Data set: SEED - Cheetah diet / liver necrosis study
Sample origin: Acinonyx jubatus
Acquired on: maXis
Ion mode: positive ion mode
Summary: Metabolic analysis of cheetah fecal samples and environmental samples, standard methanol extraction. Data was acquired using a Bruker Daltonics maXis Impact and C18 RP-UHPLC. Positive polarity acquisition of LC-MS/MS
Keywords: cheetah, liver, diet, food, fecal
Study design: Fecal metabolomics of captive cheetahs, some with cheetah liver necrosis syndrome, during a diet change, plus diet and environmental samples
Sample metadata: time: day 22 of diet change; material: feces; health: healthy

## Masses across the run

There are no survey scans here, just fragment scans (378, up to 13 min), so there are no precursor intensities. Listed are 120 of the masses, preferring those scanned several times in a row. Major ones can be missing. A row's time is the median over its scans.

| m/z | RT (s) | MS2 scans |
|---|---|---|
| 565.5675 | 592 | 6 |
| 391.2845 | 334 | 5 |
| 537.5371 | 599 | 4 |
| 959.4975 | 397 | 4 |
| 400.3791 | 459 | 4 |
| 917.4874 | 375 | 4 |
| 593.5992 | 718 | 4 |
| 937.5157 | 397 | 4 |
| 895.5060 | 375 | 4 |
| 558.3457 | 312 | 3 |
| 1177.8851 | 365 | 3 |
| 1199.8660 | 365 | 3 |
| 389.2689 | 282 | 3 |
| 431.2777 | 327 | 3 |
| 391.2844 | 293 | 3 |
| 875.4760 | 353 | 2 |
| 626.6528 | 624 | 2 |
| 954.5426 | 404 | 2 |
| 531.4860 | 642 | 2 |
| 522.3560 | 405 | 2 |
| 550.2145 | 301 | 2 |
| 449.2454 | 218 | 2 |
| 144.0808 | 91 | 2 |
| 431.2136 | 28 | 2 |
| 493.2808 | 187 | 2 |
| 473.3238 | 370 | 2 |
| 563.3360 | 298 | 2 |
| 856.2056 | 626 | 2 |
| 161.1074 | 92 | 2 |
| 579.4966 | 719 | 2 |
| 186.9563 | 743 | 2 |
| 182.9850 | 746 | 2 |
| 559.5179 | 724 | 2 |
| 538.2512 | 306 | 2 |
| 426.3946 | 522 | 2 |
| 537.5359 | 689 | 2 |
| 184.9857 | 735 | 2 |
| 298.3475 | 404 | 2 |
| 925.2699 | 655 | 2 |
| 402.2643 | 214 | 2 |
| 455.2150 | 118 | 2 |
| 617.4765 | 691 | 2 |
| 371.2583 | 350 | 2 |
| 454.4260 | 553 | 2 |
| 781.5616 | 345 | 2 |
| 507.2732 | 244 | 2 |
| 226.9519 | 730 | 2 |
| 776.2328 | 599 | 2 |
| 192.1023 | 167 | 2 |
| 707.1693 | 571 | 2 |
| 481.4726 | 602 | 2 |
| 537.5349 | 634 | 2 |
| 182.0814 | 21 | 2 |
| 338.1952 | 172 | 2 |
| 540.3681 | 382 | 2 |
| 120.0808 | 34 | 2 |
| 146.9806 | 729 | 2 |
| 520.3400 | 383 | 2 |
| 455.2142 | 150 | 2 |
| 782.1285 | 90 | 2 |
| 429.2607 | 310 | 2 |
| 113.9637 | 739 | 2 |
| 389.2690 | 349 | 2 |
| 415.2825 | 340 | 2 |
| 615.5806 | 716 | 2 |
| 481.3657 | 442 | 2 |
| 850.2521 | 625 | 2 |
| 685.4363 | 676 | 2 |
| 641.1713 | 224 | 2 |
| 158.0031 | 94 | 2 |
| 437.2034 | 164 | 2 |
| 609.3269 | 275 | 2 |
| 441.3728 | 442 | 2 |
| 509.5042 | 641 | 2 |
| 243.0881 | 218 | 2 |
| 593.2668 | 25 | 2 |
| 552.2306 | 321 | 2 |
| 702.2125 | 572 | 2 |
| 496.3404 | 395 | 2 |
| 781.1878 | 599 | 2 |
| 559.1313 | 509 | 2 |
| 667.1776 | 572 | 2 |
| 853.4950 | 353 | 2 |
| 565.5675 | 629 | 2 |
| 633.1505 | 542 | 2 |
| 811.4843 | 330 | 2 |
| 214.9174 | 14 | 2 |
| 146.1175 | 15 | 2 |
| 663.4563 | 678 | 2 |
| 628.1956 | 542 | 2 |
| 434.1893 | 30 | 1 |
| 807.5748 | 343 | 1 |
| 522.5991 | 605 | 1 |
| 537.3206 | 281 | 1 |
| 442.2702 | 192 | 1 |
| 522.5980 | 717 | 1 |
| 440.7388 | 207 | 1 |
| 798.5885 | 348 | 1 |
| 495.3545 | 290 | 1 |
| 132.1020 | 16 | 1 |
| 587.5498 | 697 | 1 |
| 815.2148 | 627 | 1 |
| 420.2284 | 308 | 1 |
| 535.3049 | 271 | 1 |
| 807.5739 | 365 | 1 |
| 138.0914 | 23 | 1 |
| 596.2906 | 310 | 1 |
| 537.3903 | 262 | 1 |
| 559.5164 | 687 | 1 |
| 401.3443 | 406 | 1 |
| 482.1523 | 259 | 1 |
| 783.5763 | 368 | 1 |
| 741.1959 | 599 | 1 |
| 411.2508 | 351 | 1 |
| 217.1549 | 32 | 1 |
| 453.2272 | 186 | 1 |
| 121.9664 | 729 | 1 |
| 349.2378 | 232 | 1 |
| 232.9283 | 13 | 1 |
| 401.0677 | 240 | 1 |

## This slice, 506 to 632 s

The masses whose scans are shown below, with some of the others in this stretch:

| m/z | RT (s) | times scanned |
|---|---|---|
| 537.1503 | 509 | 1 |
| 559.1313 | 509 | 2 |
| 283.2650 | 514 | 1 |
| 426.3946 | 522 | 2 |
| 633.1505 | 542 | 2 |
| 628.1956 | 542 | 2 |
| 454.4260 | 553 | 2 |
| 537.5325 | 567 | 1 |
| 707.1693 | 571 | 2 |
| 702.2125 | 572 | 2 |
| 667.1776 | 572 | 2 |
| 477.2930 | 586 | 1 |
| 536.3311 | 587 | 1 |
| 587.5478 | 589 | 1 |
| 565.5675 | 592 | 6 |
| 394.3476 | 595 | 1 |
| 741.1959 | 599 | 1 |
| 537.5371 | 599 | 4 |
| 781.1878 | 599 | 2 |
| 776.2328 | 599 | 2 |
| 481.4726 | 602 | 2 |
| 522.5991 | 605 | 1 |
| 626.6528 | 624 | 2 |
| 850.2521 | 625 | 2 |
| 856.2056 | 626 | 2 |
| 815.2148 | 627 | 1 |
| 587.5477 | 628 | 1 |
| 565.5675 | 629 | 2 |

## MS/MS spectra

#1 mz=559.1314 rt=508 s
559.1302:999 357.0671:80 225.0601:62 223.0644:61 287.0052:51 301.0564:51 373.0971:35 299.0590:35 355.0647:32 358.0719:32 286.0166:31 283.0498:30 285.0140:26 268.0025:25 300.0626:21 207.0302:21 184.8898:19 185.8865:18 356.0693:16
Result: Likely siloxane background ion. A better scan would help confirm this.

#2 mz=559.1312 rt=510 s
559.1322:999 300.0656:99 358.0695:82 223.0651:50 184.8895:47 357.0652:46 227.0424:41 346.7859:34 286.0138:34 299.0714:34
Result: Likely siloxane background ion. A better scan would help confirm this.

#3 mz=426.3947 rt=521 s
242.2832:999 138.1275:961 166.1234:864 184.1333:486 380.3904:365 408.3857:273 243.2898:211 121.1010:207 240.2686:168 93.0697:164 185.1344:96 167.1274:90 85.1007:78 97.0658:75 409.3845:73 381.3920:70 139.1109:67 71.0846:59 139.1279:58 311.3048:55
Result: Ion C26H52NO3+, likely [M+H]+ of C26H51NO3; structure open. Class: Fatty Acyls.
Candidates for C26H51NO3 [M+H]+, with the chance of each: CCCCCCCCCCCCCCCCNC(=O)CCCCCCCCC(=O)O (in silico) 18%; not listed 82%

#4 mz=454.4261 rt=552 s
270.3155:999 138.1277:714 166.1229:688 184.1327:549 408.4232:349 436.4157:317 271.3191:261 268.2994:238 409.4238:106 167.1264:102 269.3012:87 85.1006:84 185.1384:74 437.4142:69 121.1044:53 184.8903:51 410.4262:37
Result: Tentatively 10-(octadecylamino)-10-oxodecanoic acid, CCCCCCCCCCCCCCCCCCNC(=O)CCCCCCCCC(=O)O or a related isomer (C28H55NO3, [M+H]+).

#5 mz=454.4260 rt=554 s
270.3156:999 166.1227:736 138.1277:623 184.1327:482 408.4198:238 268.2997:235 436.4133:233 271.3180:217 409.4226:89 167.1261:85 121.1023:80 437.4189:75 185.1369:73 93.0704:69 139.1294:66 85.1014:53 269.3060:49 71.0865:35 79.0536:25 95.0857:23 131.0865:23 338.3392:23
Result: Tentatively 10-(octadecylamino)-10-oxodecanoic acid, CCCCCCCCCCCCCCCCCCNC(=O)CCCCCCCCC(=O)O or a related isomer (C28H55NO3, [M+H]+).

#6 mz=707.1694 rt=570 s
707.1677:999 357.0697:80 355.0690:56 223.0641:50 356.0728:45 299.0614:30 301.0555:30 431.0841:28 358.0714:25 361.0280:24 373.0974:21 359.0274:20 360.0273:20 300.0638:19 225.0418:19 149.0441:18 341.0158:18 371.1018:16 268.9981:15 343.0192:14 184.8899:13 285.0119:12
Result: Likely siloxane background ion. A better scan would help confirm this.

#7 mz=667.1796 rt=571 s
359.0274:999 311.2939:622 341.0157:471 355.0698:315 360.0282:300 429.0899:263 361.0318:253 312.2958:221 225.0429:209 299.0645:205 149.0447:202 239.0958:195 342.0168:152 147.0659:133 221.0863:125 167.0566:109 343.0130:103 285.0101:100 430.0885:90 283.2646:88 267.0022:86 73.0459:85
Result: Likely siloxane background ion.

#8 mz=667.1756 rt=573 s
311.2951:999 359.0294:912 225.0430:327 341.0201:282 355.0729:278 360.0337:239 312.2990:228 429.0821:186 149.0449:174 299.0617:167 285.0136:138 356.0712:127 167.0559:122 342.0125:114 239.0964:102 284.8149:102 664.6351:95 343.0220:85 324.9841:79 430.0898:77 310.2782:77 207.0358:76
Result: Likely siloxane background ion.

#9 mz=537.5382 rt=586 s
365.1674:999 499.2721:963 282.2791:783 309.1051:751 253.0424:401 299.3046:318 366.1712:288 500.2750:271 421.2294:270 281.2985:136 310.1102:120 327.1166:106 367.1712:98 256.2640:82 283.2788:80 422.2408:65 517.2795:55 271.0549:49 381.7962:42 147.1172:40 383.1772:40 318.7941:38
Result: The ion is C34H69N2O2+. Some main peaks are unassigned, so the spectrum may be mixed.

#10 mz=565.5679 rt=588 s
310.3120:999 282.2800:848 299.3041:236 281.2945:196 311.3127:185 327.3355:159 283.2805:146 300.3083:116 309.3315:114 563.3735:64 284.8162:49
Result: The ion is C36H73N2O2+.

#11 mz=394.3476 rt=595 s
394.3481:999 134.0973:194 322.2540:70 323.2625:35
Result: [M+H]+ of C28H43N, probably DODPA, CC(C)(C)CC(C)(C)c1ccc(Nc2ccc(C(C)(C)CC(C)(C)C)cc2)cc1.
Candidates for C28H43N [M+H]+, with the chance of each: DODPA, CC(C)(C)CC(C)(C)c1ccc(Nc2ccc(C(C)(C)CC(C)(C)C)cc2)cc1 70%; CCCCCC(C)(C)c1ccc(Nc2ccc(C(C)(C)CCCCC)cc2)cc1 12%; CCC(C)(C)C(C)(C)c1ccc(Nc2ccc(C(C)(C)C(C)(C)CC)cc2)cc1 4%; not listed 14%

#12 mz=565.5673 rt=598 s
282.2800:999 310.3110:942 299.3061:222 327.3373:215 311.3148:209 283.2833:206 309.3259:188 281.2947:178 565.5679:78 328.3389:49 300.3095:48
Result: Likely N-[2-(hexadecanoylamino)ethyl]octadecanamide, CCCCCCCCCCCCCCCCCC(=O)NCCNC(=O)CCCCCCCCCCCCCCC or a close isomer (C36H72N2O2, [M+H]+).

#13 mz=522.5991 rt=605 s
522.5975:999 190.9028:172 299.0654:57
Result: Ion formula probably C36H76N+. A better scan would help confirm this.

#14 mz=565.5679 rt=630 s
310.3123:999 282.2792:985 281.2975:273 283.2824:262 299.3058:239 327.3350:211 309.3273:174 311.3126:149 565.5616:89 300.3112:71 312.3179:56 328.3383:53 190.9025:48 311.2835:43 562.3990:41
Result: Ion formula probably C36H73N2O2+. The call may need more than this one scan.

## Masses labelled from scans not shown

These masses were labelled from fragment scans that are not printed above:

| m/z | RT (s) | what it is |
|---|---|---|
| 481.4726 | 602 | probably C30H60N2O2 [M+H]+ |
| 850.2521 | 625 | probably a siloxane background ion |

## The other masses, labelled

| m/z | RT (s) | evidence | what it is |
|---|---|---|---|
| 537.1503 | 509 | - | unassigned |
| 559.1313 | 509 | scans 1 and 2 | probably a siloxane background ion |
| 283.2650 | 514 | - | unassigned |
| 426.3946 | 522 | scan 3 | probably C26H51NO3 [M+H]+ |
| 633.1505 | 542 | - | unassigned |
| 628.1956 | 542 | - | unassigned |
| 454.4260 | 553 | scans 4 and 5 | tentatively 10-(octadecylamino)-10-oxodecanoic acid or an isomer, C28H55NO3 [M+H]+, usually a lab contaminant |
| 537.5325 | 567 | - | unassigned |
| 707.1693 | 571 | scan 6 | probably a siloxane background ion |
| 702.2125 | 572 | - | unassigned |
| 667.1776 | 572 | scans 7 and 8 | probably a siloxane background ion |
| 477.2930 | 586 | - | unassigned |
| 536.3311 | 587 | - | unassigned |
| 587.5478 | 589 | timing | probably [M+Na]+ of the molecule that gives 565.5675 (likely N-[2-(hexadecanoylamino)ethyl]octadecanamide or an isomer), usually a lab contaminant |
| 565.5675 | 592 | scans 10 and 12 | likely N-[2-(hexadecanoylamino)ethyl]octadecanamide or an isomer, C36H72N2O2 [M+H]+, usually a lab contaminant |
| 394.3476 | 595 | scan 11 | likely DODPA, C28H43N [M+H]+, usually a lab contaminant |
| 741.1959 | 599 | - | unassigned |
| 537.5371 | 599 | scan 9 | probably C34H69N2O2+ (the spectrum may be mixed) |
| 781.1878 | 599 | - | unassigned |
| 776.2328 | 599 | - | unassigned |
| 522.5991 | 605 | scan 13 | tentatively C36H76N+ |
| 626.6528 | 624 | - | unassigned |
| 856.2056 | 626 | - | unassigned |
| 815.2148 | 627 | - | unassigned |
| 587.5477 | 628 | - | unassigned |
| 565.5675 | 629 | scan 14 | tentatively C36H73N2O2+ |

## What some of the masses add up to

- At 592 s, 2 masses probably come from one molecule, likely N-[2-(hexadecanoylamino)ethyl]octadecanamide or an isomer (C36H72N2O2), usually a lab contaminant: 565.5675 [M+H]+ and 587.5478 [M+Na]+.